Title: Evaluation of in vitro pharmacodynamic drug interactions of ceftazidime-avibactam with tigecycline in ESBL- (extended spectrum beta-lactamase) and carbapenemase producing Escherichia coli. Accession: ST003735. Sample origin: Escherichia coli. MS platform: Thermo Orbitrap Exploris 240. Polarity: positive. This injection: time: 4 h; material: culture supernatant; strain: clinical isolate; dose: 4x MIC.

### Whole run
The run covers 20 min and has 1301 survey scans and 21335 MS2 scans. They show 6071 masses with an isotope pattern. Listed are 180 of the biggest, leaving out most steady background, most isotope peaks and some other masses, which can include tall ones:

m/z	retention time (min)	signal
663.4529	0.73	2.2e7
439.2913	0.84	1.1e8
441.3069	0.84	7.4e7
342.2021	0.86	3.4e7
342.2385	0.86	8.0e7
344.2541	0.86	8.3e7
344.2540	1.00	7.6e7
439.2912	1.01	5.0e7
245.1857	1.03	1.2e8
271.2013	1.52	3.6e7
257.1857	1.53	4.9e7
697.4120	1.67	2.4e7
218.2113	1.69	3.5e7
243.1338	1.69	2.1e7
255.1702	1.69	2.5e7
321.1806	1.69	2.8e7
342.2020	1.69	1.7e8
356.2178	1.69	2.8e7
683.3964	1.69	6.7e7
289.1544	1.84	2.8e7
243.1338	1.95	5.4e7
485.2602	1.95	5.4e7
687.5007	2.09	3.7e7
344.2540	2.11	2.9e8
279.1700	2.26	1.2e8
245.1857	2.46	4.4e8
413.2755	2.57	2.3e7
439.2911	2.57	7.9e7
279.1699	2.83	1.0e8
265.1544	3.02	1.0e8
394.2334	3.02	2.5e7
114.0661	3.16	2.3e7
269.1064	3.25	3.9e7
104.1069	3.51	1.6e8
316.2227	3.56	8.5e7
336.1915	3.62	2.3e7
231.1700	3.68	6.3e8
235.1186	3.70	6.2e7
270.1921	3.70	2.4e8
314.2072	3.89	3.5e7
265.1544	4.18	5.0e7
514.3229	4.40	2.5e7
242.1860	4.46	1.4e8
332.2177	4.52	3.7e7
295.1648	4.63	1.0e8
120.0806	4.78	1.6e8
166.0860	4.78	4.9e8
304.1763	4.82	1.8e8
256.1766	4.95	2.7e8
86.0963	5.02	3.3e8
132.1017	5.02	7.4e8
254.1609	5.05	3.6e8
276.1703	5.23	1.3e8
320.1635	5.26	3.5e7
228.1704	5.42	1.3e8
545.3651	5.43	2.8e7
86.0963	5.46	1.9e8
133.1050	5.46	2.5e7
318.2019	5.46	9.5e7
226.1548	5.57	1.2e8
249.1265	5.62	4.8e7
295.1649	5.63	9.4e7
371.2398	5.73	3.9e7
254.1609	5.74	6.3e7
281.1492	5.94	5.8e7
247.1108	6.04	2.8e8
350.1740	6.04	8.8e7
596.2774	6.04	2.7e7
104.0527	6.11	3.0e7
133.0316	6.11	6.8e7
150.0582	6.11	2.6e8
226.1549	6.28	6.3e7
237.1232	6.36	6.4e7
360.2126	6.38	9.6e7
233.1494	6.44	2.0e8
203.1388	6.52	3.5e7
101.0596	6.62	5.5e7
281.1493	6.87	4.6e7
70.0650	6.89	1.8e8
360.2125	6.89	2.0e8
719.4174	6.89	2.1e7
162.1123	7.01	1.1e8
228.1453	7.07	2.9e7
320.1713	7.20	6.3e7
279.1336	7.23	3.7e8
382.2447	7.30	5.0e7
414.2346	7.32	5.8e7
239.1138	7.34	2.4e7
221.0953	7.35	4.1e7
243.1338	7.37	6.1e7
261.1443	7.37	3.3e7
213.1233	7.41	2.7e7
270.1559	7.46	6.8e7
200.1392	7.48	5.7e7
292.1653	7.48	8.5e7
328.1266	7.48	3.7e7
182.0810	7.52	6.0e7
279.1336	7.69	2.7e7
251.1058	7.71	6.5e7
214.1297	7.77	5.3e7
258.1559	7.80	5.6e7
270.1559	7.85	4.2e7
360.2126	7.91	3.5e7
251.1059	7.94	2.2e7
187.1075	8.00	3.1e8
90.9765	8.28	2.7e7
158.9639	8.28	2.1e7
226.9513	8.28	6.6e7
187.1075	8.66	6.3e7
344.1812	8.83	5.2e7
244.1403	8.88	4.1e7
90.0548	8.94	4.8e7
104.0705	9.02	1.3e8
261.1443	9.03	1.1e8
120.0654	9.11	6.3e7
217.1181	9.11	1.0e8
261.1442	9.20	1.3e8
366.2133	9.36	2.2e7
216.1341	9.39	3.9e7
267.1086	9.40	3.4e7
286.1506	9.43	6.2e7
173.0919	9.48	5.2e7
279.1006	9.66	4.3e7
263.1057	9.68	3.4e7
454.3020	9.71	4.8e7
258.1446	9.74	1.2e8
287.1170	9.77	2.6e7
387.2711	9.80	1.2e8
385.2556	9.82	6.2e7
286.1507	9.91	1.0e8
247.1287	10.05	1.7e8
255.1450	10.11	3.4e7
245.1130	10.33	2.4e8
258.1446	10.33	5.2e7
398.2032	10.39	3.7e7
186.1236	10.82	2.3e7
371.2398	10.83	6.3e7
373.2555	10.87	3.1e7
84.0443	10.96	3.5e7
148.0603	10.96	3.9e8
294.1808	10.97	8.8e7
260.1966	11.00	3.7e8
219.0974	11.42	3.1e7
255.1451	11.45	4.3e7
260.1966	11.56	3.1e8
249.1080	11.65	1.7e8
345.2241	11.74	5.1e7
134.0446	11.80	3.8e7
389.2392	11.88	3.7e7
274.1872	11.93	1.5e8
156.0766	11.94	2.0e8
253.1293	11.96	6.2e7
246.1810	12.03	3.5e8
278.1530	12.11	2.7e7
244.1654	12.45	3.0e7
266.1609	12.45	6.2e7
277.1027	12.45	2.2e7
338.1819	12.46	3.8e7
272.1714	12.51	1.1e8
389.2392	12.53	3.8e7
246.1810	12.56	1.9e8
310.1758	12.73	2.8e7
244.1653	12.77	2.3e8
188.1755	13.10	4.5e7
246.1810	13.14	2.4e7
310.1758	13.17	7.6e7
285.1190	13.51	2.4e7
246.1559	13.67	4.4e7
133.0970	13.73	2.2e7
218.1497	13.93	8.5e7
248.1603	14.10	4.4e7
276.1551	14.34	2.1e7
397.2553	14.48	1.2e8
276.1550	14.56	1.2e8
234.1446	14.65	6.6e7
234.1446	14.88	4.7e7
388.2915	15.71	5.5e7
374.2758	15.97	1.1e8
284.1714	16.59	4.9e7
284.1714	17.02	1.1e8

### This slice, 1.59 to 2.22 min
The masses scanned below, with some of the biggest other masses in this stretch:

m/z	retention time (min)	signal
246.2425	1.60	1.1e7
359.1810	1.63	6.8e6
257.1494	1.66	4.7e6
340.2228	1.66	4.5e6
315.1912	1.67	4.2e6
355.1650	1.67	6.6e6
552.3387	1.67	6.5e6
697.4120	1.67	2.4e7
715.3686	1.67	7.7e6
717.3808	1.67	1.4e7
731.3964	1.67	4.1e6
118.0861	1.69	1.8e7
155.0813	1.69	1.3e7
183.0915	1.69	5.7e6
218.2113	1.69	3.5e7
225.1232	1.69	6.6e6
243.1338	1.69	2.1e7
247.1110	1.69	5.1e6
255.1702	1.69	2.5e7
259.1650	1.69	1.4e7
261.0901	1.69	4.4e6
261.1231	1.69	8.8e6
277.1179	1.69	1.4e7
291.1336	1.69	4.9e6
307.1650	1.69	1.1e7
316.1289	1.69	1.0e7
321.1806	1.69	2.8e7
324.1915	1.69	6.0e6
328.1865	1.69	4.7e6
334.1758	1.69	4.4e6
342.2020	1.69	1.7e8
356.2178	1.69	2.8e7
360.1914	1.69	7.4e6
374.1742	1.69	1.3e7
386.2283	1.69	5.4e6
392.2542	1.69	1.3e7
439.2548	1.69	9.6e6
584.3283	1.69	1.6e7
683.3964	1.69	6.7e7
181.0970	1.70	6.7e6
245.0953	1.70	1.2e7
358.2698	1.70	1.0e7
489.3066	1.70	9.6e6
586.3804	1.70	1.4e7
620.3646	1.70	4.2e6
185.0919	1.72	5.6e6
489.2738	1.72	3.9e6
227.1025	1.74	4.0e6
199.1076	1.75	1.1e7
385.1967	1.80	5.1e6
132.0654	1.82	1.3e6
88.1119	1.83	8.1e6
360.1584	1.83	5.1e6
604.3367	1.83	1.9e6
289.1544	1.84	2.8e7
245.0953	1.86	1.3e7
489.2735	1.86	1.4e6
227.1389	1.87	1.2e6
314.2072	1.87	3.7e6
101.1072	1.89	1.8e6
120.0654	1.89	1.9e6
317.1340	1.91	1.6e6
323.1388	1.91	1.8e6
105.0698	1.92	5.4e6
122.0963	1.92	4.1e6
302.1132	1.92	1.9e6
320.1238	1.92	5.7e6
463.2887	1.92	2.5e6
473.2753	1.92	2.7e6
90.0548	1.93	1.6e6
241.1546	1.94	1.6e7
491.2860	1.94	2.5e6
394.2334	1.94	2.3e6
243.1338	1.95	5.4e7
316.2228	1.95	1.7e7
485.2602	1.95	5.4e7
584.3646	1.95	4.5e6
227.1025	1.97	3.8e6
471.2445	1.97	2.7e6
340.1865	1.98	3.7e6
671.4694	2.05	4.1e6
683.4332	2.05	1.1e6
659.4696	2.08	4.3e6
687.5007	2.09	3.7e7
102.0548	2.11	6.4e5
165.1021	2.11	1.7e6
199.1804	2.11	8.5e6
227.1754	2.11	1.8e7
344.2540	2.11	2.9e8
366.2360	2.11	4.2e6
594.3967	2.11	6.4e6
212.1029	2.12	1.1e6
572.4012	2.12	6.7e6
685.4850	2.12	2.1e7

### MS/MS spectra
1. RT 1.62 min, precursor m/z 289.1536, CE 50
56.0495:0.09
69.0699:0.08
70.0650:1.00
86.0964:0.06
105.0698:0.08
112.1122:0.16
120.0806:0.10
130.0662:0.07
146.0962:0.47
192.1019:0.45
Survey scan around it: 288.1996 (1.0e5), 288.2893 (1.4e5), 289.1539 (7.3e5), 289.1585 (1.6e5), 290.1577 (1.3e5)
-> C16H21N2O3+; most likely C16H20N2O3 as [M+H]+. No structure assigned.
Peaks:
- 192.1019: C11H14NO2+ (loss of C5H7NO)
- 146.0962: C10H12N+
- 120.0806: C8H10N+
- 112.1122: C7H14N+
- 105.0698: C8H9+
- 86.0964: C5H12N+
- 70.0650: C4H8N+
- 69.0699: C5H9+
- 56.0495: C3H6N+

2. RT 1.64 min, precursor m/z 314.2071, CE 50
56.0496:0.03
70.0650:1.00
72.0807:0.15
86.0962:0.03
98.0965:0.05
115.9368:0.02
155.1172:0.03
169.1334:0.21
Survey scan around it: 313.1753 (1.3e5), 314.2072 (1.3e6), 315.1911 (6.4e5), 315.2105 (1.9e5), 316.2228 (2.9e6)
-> [M+H]+ of C15H27N3O4; a weak lead is Pro-Val-Val, CC(C)C(NC(=O)C(NC(=O)C1CCCN1)C(C)C)C(=O)O or something close to it.
Peaks:
- 169.1334: C9H17N2O+
- 98.0965: C6H12N+
- 72.0807: C4H10N+
- 70.0650: C4H8N+

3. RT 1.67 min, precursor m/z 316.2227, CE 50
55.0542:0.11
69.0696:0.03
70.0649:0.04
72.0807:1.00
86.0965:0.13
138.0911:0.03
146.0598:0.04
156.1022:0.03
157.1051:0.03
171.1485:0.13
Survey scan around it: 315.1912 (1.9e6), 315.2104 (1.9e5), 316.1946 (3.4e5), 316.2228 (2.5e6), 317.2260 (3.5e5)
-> Likely CC(C)C(N)C(=O)NC(C(=O)NC(C(=O)O)C(C)C)C(C)C or a close isomer (C15H29N3O4, [M+H]+).
Peaks:
- 171.1485: C9H19N2O+
- 146.0598: C9H8NO+
- 86.0965: C5H12N+
- 72.0807: C4H10N+
- 70.0649: C4H8N+
- 55.0542: C4H7+

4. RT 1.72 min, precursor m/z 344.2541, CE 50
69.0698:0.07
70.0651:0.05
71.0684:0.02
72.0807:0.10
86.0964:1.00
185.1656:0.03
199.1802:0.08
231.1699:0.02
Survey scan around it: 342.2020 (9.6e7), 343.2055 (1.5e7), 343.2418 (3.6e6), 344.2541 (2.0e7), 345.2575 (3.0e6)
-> C17H34N3O4+; most likely C17H33N3O4 as [M+H]+. No structure assigned.
Structure candidates for C17H33N3O4 [M+H]+, most likely first:
- 0.18 Ile-Ile-Val, CCC(C)C(N)C(=O)NC(C(=O)NC(C(=O)O)C(C)C)C(C)CC
- 0.07 Leu-Ile-Val, CCC(C)C(NC(=O)C(N)CC(C)C)C(=O)NC(C(=O)O)C(C)C
- 0.07 Ile-Leu-Val, CCC(C)C(N)C(=O)NC(CC(C)C)C(=O)NC(C(=O)O)C(C)C
- 0.05 Leu-Leu-Val, CC(C)CC(N)C(=O)NC(CC(C)C)C(=O)NC(C(=O)O)C(C)C
- 0.63 none of these
Peaks:
- 199.1802: C11H23N2O+
- 86.0964: C5H12N+
- 72.0807: C4H10N+
- 70.0651: C4H8N+
- 69.0698: C5H9+

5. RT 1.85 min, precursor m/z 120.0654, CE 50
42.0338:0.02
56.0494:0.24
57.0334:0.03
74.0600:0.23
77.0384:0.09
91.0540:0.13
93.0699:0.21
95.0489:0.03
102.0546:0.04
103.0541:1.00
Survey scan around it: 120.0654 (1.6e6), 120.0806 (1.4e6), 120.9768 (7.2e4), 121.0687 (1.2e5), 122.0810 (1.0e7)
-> Composition C4H10NO3+; not identified further.

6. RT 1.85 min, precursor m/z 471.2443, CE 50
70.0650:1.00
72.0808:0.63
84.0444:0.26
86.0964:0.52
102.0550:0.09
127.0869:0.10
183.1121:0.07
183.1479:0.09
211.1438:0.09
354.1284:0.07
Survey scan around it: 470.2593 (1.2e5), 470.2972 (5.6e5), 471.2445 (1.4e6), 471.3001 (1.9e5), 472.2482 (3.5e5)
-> C21H35N4O8+; most likely C21H34N4O8 as [M+H]+. No structure assigned.
Structure candidates for C21H34N4O8 [M+H]+, most likely first:
- 0.15 CCC(C)C(NC(=O)C1CCC(=O)N1)C(=O)NC(C(=O)NC(CCC(=O)O)C(=O)O)C(C)C (in silico)
- 0.03 CC(C)CC(NC(=O)C1CCC(=O)N1)C(=O)NC(C(=O)NC(CCC(=O)O)C(=O)O)C(C)C (in silico)
- 0.82 none of these
Peaks:
- 354.1284: C15H20N3O7+
- 211.1438: C11H19N2O2+
- 183.1121: C9H15N2O2+
- 127.0869: C6H11N2O+
- 102.0550: C4H8NO2+
- 86.0964: C5H12N+
- 84.0444: C4H6NO+
- 72.0808: C4H10N+
- 70.0650: C4H8N+

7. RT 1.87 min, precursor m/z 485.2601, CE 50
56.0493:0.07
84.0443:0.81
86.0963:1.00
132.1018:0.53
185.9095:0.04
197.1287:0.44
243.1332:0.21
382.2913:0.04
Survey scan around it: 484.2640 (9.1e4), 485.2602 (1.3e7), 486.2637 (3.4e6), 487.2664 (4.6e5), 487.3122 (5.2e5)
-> Best ion formula, uncertain: C22H37N4O8+.
Peaks:
- 243.1332: C11H19N2O4+
- 197.1287: C10H17N2O2+
- 132.1018: C6H14NO2+
- 86.0963: C5H12N+
- 84.0443: C4H6NO+
- 56.0493: C3H6N+

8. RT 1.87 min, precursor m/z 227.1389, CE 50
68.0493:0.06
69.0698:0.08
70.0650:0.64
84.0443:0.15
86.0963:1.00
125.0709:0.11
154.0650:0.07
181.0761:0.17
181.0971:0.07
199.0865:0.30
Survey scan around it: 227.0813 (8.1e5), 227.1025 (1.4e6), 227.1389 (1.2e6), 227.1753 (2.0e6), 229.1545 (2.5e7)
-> C11H19N2O3+; most likely C11H18N2O3 as [M+H]+. No structure assigned. The spectrum may be mixed.
Structure candidates for C11H18N2O3 [M+H]+, most likely first:
- 0.08 CCC(C)C1NC(=O)C2C(O)CCN2C1=O
- 0.05 CCC(C)C1NC(=O)C2CCC(O)N2C1=O
- 0.04 cyclo(2-Hydroxy-Pro-Leu), CC(C)CC1NC(=O)C2(O)CCCN2C1=O
- 0.04 Staphyloamide A, CCC(C)C1NC(=O)C2(O)CCCN2C1=O
- 0.03 CC(C)CC1NC(=O)C2C(O)CCN2C1=O
- 0.76 none of these
Peaks:
- 181.0971: C9H13N2O2+ (loss of C2H6O)
- 125.0709: C6H9N2O+
- 86.0963: C5H12N+
- 84.0443: C4H6NO+
- 70.0650: C4H8N+
- 69.0698: C5H9+
- 68.0493: C4H6N+

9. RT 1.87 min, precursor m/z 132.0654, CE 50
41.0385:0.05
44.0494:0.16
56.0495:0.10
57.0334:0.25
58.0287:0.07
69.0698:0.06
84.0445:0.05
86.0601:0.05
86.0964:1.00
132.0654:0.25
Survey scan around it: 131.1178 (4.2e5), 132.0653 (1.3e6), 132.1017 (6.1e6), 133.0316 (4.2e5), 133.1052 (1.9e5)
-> Composition C5H10NO3+; not identified further. Much of the strong signal is not assigned to this ion. The spectrum may be mixed.

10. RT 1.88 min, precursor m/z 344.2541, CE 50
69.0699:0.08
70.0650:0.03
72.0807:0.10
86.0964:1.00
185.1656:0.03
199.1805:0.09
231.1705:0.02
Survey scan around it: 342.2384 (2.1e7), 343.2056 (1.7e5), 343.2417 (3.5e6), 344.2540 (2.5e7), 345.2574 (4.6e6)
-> C17H34N3O4+; most likely C17H33N3O4 as [M+H]+. No structure assigned.
Structure candidates for C17H33N3O4 [M+H]+, most likely first:
- 0.18 Ile-Ile-Val, CCC(C)C(N)C(=O)NC(C(=O)NC(C(=O)O)C(C)C)C(C)CC
- 0.07 Leu-Ile-Val, CCC(C)C(NC(=O)C(N)CC(C)C)C(=O)NC(C(=O)O)C(C)C
- 0.07 Ile-Leu-Val, CCC(C)C(N)C(=O)NC(CC(C)C)C(=O)NC(C(=O)O)C(C)C
- 0.05 Leu-Leu-Val, CC(C)CC(N)C(=O)NC(CC(C)C)C(=O)NC(C(=O)O)C(C)C
- 0.63 none of these
Peaks:
- 199.1805: C11H23N2O+
- 86.0964: C5H12N+
- 72.0807: C4H10N+
- 69.0699: C5H9+

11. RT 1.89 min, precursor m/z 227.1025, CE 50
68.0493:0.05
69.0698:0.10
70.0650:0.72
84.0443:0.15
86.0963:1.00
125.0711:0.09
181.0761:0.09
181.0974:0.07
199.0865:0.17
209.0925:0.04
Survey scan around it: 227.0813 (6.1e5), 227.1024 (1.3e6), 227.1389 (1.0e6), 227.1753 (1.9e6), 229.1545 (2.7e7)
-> C10H15N2O4+; most likely C10H14N2O4 as [M+H]+. No structure assigned. The spectrum may be mixed.
Peaks:
- 181.0974: C9H13N2O2+ (loss of CH2O2)
- 125.0711: C6H9N2O+
- 86.0963: C5H12N+
- 84.0443: C4H6NO+
- 70.0650: C4H8N+
- 69.0698: C5H9+
- 68.0493: C4H6N+

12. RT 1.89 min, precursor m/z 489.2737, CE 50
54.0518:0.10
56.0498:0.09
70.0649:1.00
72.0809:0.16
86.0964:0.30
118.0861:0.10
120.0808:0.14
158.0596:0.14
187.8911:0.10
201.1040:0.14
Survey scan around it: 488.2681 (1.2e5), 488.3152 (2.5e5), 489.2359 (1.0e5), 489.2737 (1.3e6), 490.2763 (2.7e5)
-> Fragments with one fitting formula: 158.0596 C10H8NO+, 120.0808 C8H10N+, 118.0861 C5H12NO2+, 86.0964 C5H12N+, 72.0809 C4H10N+, 70.0649 C4H8N+, 56.0498 C3H6N+. Commonly read as 86.0964 (leucine or isoleucine immonium), 70.0649 (proline immonium), though other structures fit. Formula candidates: C30H37N2O4+, score 0.12. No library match.

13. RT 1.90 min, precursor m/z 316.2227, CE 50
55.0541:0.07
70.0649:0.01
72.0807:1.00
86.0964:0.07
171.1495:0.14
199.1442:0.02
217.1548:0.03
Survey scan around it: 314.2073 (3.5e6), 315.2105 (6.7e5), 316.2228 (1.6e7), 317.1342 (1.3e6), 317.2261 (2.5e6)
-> Likely CC(C)C(N)C(=O)NC(C(=O)NC(C(=O)O)C(C)C)C(C)C or a close isomer (C15H29N3O4, [M+H]+).
Peaks:
- 171.1495: C9H19N2O+
- 86.0964: C5H12N+
- 72.0807: C4H10N+
- 55.0541: C4H7+

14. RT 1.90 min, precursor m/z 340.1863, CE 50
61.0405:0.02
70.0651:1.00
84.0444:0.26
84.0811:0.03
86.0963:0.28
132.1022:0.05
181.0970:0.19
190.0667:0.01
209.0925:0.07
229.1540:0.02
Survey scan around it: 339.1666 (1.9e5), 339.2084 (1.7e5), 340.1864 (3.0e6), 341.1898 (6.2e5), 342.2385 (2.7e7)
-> [M+H]+ of C16H25N3O5; a weak lead is CCC(C)C(NC(=O)C1CCC(=O)N1)C(=O)N1CCCC1C(=O)O or something close to it.
Structure candidates for C16H25N3O5 [M+H]+, most likely first:
- 0.06 CCC(C)C(NC(=O)C1CCC(=O)N1)C(=O)N1CCCC1C(=O)O
- 0.03 CC(C)CC(NC(=O)C1CCCN1C(=O)C1CCC(=O)N1)C(=O)O (in silico)
- 0.03 CCC(C)C(NC(=O)C1CCCN1C(=O)C1CCC(=O)N1)C(=O)O (in silico)
- 0.88 none of these
Peaks:
- 209.0925: C10H13N2O3+
- 181.0970: C9H13N2O2+
- 132.1022: C6H14NO2+
- 86.0963: C5H12N+
- 84.0444: C4H6NO+
- 70.0651: C4H8N+

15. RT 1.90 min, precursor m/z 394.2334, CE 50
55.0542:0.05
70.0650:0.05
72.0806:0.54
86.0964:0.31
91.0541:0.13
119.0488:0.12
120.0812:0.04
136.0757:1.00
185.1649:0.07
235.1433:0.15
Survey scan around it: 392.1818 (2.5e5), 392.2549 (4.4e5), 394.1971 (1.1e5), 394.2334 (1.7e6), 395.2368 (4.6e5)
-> [M+H]+ of C20H31N3O5; a weak lead is Tyr-Val-Leu, CC(C)CC(NC(=O)C(NC(=O)C(N)Cc1ccc(O)cc1)C(C)C)C(=O)O or something close to it.
Structure candidates for C20H31N3O5 [M+H]+, most likely first:
- 0.25 Tyr-Val-Leu, CC(C)CC(NC(=O)C(NC(=O)C(N)Cc1ccc(O)cc1)C(C)C)C(=O)O
- 0.07 Tyr-Val-Ile, CCC(C)C(NC(=O)C(NC(=O)C(N)Cc1ccc(O)cc1)C(C)C)C(=O)O
- 0.68 none of these
Peaks:
- 235.1433: C13H19N2O2+
- 185.1649: C10H21N2O+
- 136.0757: C8H10NO+
- 120.0812: C8H10N+
- 119.0488: C8H7O+
- 91.0541: C7H7+
- 86.0964: C5H12N+
- 72.0806: C4H10N+
- 70.0650: C4H8N+
- 55.0542: C4H7+

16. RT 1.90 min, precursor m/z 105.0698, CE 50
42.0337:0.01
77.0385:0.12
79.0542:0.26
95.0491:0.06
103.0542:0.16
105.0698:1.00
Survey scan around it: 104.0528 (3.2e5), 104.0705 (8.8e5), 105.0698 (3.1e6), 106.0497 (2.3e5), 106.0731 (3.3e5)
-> Composition C8H9+; not identified further. Possibly formed in the source.
Peaks:
- 105.0698: C8H9+ (precursor)
- 79.0542: C6H7+ (loss of C2H2)
- 77.0385: C6H5+ (loss of C2H4)

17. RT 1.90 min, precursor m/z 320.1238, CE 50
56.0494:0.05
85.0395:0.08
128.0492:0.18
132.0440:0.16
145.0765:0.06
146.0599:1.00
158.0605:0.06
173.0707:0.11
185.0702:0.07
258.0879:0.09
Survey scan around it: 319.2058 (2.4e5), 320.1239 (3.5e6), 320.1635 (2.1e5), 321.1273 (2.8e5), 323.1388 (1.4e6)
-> C15H18N3O5+; most likely C15H17N3O5 as [M+H]+. No structure assigned.
Peaks:
- 258.0879: C13H12N3O3+ (loss of C2H6O2)
- 185.0702: C11H9N2O+
- 173.0707: C10H9N2O+
- 158.0605: C10H8NO+
- 146.0599: C9H8NO+
- 145.0765: C9H9N2+
- 132.0440: C8H6NO+
- 128.0492: C9H6N+
- 85.0395: C3H5N2O+
- 56.0494: C3H6N+

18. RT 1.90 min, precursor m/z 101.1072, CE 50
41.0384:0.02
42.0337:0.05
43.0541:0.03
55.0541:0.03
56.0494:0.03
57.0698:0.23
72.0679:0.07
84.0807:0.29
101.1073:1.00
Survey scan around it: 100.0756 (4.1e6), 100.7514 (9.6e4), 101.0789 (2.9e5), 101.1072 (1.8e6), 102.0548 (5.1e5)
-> C5H13N2+; most likely C5H12N2 as [M+H]+. No structure assigned.
Structure candidates for C5H12N2 [M+H]+, most likely first:
- 0.48 pentanimidamide, CCCCC(=N)N
- 0.03 2-methylbutanimidamide, CCC(C)C(=N)N
- 0.49 none of these
Peaks:
- 101.1073: C5H13N2+ (precursor)
- 84.0807: C5H10N+ (loss of NH3)
- 57.0698: C4H9+ (loss of CH4N2)
- 56.0494: C3H6N+ (loss of C2H7N)
- 55.0541: C4H7+ (loss of CH6N2)
- 43.0541: C3H7+ (loss of C2H6N2)
- 42.0337: C2H4N+ (loss of C3H9N)
- 41.0384: C3H5+ (loss of C2H8N2)

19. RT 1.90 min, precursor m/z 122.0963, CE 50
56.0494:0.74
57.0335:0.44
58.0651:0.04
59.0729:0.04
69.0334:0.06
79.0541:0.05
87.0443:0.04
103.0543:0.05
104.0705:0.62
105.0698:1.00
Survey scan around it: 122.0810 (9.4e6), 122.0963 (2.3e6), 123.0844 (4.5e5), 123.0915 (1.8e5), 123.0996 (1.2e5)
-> Composition C8H12N+; not identified further.
Structure candidates for C8H11N [M+H]+, most likely first:
- 0.13 Phenethylamine, NCCc1ccccc1
- 0.87 none of these
Peaks:
- 105.0698: C8H9+ (loss of NH3)
- 79.0541: C6H7+ (loss of C2H5N)
- 56.0494: C3H6N+ (loss of C5H6)

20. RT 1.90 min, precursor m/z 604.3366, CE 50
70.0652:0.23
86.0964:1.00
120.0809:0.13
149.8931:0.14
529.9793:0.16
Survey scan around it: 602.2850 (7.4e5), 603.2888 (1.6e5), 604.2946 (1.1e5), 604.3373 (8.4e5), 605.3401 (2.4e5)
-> Fragments with one fitting formula: 120.0809 C8H10N+, 86.0964 C5H12N+, 70.0652 C4H8N+. Commonly read as 86.0964 (leucine or isoleucine immonium), 70.0652 (proline immonium), though other structures fit. Formula: undetermined. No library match.

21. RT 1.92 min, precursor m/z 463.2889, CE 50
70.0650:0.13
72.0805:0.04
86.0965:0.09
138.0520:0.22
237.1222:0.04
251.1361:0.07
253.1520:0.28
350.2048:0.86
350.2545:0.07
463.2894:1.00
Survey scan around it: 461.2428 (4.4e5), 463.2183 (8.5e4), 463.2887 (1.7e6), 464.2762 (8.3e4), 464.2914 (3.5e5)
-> C22H40N4NaO5+; most likely C22H40N4O5 as [M+Na]+. No structure assigned.
Peaks:
- 463.2894: C22H40N4NaO5+ (precursor)
- 350.2048: C16H29N3NaO4+
- 253.1520: C11H22N2NaO3+
- 251.1361: C11H20N2NaO3+
- 138.0520: C5H9NNaO2+
- 86.0965: C5H12N+
- 72.0805: C4H10N+
- 70.0650: C4H8N+

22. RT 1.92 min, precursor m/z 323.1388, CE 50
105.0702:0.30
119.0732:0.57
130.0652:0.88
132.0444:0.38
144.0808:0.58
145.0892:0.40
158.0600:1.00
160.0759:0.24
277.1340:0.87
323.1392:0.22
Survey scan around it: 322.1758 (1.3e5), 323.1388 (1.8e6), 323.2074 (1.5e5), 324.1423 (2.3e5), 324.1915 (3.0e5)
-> C19H19N2O3+; most likely C19H18N2O3 as [M+H]+. No structure assigned.
Peaks:
- 323.1392: C19H19N2O3+ (precursor)
- 277.1340: C18H17N2O+ (loss of CH2O2)
- 160.0759: C10H10NO+
- 158.0600: C10H8NO+
- 145.0892: C10H11N+•
- 144.0808: C10H10N+
- 132.0444: C8H6NO+
- 130.0652: C9H8N+
- 119.0732: C8H9N+•
- 105.0702: C8H9+

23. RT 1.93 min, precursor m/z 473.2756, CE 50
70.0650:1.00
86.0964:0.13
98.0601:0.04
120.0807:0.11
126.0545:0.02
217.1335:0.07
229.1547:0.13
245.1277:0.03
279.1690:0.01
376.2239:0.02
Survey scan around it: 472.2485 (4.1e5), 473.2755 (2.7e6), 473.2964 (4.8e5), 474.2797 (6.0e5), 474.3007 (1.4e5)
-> Composition C25H37N4O5+; not identified further.
Peaks:
- 229.1547: C11H21N2O3+
- 217.1335: C13H17N2O+
- 120.0807: C8H10N+
- 86.0964: C5H12N+
- 70.0650: C4H8N+

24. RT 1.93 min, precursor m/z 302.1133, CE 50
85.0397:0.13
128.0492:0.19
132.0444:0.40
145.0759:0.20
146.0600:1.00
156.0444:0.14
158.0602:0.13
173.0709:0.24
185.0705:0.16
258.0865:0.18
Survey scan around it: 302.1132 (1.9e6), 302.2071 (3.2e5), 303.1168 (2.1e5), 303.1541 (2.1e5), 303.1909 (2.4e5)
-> Elutes with scan 17, and together they fit one molecule, C15H17N3O5, as [M+H]+ there and [M+H-H2O]+ here. The ion is then C15H16N3O4+.
Peaks:
- 258.0865: C13H12N3O3+ (loss of C2H4O)
- 185.0705: C11H9N2O+
- 173.0709: C10H9N2O+
- 158.0602: C10H8NO+
- 156.0444: C10H6NO+
- 146.0600: C9H8NO+
- 145.0759: C9H9N2+
- 132.0444: C8H6NO+
- 128.0492: C9H6N+
- 85.0397: C3H5N2O+

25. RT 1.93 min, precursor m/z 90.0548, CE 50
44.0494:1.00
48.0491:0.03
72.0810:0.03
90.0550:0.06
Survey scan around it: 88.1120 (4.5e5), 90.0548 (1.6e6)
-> Composition C3H8NO2+; not identified further.
Structure candidates for C3H7NO2 [M+H]+, most likely first:
- 0.05 Alanine, CC(N)C(=O)O
- 0.04 Sarcosine, CNCC(=O)O
- 0.04 beta-Alanine, NCCC(=O)O
- 0.87 none of these
Peaks:
- 90.0550: C3H8NO2+ (precursor)
- 44.0494: C2H6N+ (loss of CH2O2)

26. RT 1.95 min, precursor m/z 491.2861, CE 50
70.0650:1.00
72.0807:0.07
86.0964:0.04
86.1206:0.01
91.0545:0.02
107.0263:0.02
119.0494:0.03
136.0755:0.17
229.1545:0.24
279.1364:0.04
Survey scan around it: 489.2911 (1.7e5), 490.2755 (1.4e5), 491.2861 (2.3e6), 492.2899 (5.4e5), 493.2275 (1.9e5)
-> C25H39N4O6+; most likely C25H38N4O6 as [M+H]+. No structure assigned.
Structure candidates for C25H38N4O6 [M+H]+, most likely first:
- 0.07 CC(C)CC(NC(=O)C(N)C(C)C)C(=O)N1CCCC1C(=O)NC(Cc1ccc(O)cc1)C(=O)O (in silico)
- 0.05 CCC(C)C(NC(=O)C(N)C(C)C)C(=O)N1CCCC1C(=O)NC(Cc1ccc(O)cc1)C(=O)O (in silico)
- 0.88 none of these
Peaks:
- 229.1545: C11H21N2O3+
- 136.0755: C8H10NO+
- 72.0807: C4H10N+
- 70.0650: C4H8N+

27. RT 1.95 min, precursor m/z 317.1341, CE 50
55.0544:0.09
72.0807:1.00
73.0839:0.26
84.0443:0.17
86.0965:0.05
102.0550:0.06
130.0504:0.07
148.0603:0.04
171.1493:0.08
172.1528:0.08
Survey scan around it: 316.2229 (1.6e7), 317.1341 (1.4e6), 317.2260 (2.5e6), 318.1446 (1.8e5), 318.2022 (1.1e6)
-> C13H21N2O7+; most likely C13H20N2O7 as [M+H]+. No structure assigned.
Peaks:
- 171.1493: C9H19N2O+
- 148.0603: C5H10NO4+
- 130.0504: C5H8NO3+
- 102.0550: C4H8NO2+
- 86.0965: C5H12N+
- 84.0443: C4H6NO+
- 72.0807: C4H10N+
- 55.0544: C4H7+

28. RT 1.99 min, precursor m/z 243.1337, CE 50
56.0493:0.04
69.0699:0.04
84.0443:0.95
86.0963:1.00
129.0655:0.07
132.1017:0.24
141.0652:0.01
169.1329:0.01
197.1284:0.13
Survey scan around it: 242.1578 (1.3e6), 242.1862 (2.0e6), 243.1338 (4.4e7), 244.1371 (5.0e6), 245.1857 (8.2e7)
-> Elutes with scan 7, whose fragments include this mass, so it may be a piece formed before the scan. Going by this scan only: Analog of Pyroglutamylvaline (CC(C)C(NC(=O)C1CCC(=O)N1)C(=O)O); mass difference +14.0157, +CH2. (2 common, 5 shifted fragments) Formula C11H18N2O4, [M+H]+. Suggests one more CH2 (methylated form or homolog). Treat the relationship as a lead only.
Peaks:
- 197.1284: C10H17N2O2+ (loss of CH2O2)
- 169.1329: C9H17N2O+ (loss of C2H2O3)
- 132.1017: C6H14NO2+
- 129.0655: C5H9N2O2+
- 86.0963: C5H12N+
- 84.0443: C4H6NO+
- 69.0699: C5H9+
- 56.0493: C3H6N+

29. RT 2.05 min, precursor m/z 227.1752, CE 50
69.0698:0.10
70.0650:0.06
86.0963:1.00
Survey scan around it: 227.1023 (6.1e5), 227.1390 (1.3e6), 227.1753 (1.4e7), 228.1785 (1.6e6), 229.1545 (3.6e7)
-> Composition C12H23N2O2+; not identified further. Class: Carboxylic acids and derivatives.
Peaks:
- 86.0963: C5H12N+
- 70.0650: C4H8N+
- 69.0698: C5H9+

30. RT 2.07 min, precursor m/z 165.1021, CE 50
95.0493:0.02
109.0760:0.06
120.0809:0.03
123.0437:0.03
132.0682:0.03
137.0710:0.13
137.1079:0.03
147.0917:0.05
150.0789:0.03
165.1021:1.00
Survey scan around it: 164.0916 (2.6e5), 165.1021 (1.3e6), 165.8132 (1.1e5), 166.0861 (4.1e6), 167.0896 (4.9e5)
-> C9H13N2O+; most likely C9H12N2O as [M+H]+. No structure assigned.
Peaks:
- 165.1021: C9H13N2O+ (precursor)
- 150.0789: C8H10N2O+•
- 147.0917: C9H11N2+ (loss of H2O)
- 137.1079: C8H13N2+ (loss of CO)
- 137.0710: C7H9N2O+ (loss of C2H4)
- 132.0682: C8H8N2+•
- 120.0809: C8H10N+ (loss of CH3NO)
- 109.0760: C6H9N2+ (loss of C3H4O)
- 95.0493: C6H7O+ (loss of C3H6N2)

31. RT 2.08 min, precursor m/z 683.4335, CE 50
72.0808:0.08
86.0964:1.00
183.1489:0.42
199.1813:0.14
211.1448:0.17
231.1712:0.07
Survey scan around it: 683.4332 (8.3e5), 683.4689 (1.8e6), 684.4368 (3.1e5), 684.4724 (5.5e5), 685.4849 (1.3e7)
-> Composition C33H59N6O9+; not identified further.
Peaks:
- 211.1448: C11H19N2O2+
- 199.1813: C11H23N2O+
- 183.1489: C10H19N2O+
- 86.0964: C5H12N+
- 72.0808: C4H10N+

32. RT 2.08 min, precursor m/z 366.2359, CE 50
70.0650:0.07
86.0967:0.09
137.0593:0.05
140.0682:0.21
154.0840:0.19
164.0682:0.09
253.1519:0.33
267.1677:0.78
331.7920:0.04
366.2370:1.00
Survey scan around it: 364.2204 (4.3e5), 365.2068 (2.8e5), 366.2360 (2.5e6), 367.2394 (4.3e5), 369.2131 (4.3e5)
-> This mass peaks at the same time as that of scan 4, and the two masses fit one molecule, C17H33N3O4, as [M+H]+ there and [M+Na]+ here. So this ion is probably C17H33N3NaO4+.
Peaks:
- 366.2370: C17H33N3NaO4+ (precursor)
- 267.1677: C12H24N2NaO3+ (loss of C5H9NO)
- 253.1519: C11H22N2NaO3+
- 164.0682: C7H11NNaO2+
- 154.0840: C6H13NNaO2+
- 140.0682: C5H11NNaO2+
- 137.0593: C8H9O2+
- 86.0967: C5H12N+
- 70.0650: C4H8N+

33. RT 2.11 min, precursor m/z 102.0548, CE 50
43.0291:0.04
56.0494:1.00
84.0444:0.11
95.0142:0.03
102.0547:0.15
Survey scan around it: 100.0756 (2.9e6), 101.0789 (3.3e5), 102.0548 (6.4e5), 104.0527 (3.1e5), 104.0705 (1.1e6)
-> Composition C4H8NO2+; not identified further. Possibly formed in the source.
Peaks:
- 102.0547: C4H8NO2+ (precursor)
- 84.0444: C4H6NO+ (loss of H2O)
- 56.0494: C3H6N+ (loss of CH2O2)

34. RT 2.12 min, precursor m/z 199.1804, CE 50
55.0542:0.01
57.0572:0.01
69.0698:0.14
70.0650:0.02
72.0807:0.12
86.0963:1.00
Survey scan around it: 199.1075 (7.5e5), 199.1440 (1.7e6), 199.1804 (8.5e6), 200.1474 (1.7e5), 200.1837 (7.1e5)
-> Composition C11H23N2O+; not identified further.
Peaks:
- 86.0963: C5H12N+
- 72.0807: C4H10N+
- 69.0698: C5H9+

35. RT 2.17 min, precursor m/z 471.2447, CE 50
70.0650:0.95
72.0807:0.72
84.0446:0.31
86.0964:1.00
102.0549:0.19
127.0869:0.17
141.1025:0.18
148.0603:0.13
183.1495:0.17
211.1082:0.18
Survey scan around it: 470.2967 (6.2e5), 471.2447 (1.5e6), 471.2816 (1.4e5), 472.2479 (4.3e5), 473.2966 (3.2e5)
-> Composition C21H35N4O8+; not identified further.
Peaks:
- 211.1082: C10H15N2O3+
- 183.1495: C10H19N2O+
- 148.0603: C5H10NO4+
- 141.1025: C7H13N2O+
- 127.0869: C6H11N2O+
- 102.0549: C4H8NO2+
- 86.0964: C5H12N+
- 84.0446: C4H6NO+
- 72.0807: C4H10N+
- 70.0650: C4H8N+

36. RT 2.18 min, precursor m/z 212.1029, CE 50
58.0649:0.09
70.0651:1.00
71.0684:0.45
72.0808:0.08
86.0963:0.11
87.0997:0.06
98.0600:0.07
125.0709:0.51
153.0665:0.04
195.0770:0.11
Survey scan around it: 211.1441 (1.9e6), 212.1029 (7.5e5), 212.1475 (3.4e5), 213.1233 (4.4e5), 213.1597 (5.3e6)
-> Composition C9H14N3O3+; not identified further.
Structure candidates for C9H13N3O3 [M+H]+, most likely first:
- 0.13 NC(=O)CC1NC(=O)C2CCCN2C1=O (in silico)
- 0.87 none of these
Peaks:
- 195.0770: C9H11N2O3+ (loss of NH3)
- 153.0665: C7H9N2O2+ (loss of C2H5NO)
- 125.0709: C6H9N2O+ (loss of C3H5NO2)
- 98.0600: C5H8NO+
- 86.0963: C5H12N+
- 72.0808: C4H10N+
- 70.0651: C4H8N+
- 58.0649: C3H8N+

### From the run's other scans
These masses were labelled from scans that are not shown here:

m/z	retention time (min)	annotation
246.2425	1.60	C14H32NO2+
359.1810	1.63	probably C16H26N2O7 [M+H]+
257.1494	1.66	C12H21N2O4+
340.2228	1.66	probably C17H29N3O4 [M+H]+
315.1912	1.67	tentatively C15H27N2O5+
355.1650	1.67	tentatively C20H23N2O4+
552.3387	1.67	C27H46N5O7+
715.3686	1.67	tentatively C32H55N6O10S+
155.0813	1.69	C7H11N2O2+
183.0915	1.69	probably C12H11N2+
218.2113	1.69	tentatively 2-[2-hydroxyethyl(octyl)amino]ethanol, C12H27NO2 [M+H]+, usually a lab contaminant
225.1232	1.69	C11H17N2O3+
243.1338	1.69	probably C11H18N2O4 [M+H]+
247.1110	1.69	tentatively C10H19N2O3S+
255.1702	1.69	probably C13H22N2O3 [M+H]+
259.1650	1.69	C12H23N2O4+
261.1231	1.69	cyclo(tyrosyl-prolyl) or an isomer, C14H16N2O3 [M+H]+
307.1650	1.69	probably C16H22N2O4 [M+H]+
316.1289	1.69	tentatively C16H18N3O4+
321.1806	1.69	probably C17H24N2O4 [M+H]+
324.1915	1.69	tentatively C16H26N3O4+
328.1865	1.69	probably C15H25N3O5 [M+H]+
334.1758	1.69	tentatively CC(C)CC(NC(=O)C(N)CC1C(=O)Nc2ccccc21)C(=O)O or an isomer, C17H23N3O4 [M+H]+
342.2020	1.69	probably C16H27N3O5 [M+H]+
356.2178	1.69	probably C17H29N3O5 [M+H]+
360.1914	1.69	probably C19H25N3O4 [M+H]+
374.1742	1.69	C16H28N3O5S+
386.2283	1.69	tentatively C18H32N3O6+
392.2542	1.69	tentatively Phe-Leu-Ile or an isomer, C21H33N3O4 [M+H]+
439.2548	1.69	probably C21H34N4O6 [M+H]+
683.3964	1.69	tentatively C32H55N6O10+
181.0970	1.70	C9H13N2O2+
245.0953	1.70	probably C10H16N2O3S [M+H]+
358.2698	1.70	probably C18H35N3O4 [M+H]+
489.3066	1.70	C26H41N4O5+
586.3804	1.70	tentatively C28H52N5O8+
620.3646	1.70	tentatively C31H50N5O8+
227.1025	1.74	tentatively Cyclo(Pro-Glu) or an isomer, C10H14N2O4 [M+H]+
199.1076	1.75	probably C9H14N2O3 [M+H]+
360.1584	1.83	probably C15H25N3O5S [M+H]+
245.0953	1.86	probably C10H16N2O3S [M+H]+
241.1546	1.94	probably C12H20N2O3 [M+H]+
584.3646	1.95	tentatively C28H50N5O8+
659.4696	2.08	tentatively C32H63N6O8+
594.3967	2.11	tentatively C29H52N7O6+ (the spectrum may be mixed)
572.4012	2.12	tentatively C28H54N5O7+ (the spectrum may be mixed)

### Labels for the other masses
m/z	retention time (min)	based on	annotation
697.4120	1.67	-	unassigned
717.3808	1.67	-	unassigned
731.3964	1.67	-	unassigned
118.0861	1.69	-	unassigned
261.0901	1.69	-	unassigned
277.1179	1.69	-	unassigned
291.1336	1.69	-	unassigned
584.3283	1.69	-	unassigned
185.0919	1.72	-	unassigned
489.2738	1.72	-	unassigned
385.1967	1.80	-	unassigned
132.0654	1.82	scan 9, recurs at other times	probably C5H10NO3+ (the spectrum may be mixed) (perhaps background, or a peak's tail)
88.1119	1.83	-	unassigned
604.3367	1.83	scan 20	unassigned
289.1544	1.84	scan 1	probably C16H20N2O3 [M+H]+
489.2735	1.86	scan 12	unassigned
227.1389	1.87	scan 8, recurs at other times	probably C11H18N2O3 [M+H]+ (the spectrum may be mixed) (perhaps background, or a peak's tail)
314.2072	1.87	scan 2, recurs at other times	tentatively Pro-Val-Val or an isomer, C15H27N3O4 [M+H]+ (perhaps background, or a peak's tail)
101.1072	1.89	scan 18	probably C5H12N2 [M+H]+
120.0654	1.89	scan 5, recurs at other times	probably C4H10NO3+ (perhaps background, or a peak's tail)
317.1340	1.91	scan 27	probably C13H20N2O7 [M+H]+
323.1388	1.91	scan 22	probably C19H18N2O3 [M+H]+
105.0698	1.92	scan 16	C8H9+
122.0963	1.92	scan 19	C8H12N+
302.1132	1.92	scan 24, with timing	probably [M+H-H2O]+ of the molecule that gives 320.1238 (C15H17N3O5)
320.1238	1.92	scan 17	probably C15H17N3O5 [M+H]+
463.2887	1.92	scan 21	probably C22H40N4O5 [M+Na]+
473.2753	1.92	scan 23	C25H37N4O5+
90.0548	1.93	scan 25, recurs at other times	C3H8NO2+ (perhaps background, or a peak's tail)
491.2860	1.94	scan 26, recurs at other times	probably C25H38N4O6 [M+H]+ (perhaps background, or a peak's tail)
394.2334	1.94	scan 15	tentatively Tyr-Val-Leu or an isomer, C20H31N3O5 [M+H]+
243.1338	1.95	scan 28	probably C11H18N2O4 [M+H]+
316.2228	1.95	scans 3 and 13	likely CC(C)C(N)C(=O)NC(C(=O)NC(C(=O)O)C(C)C)C(C)C or an isomer, C15H29N3O4 [M+H]+
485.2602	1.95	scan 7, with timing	probably [2M+H]+ of the molecule that gives 243.1338 (C11H18N2O4)
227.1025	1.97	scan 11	probably C10H14N2O4 [M+H]+ (the spectrum may be mixed)
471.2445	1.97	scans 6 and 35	probably C21H34N4O8 [M+H]+
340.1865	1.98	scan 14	tentatively CCC(C)C(NC(=O)C1CCC(=O)N1)C(=O)N1CCCC1C(=O)O or an isomer, C16H25N3O5 [M+H]+
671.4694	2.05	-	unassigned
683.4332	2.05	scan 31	C33H59N6O9+
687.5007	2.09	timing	probably [2M+H]+ of the molecule that gives 344.2540 (C17H33N3O4)
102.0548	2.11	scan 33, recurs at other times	C4H8NO2+ (perhaps background, or a peak's tail)
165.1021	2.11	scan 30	probably C9H12N2O [M+H]+
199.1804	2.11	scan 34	C11H23N2O+
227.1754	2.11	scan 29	C12H23N2O2+
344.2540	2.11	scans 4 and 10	probably C17H33N3O4 [M+H]+
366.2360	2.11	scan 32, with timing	probably [M+Na]+ of the molecule that gives 344.2540 (C17H33N3O4)
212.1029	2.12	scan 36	C9H14N3O3+
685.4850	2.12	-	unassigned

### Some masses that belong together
- At 1.92 min, 2 masses probably come from one molecule, C15H17N3O5: 320.1238 [M+H]+ and 302.1132 [M+H-H2O]+.
- At 1.95 min, 2 masses probably come from one molecule, C11H18N2O4: 243.1338 [M+H]+ and 485.2602 [2M+H]+.
- At 2.11 min, 3 masses probably come from one molecule, C17H33N3O4: 344.2540 [M+H]+, 366.2360 [M+Na]+ and 687.5007 [2M+H]+.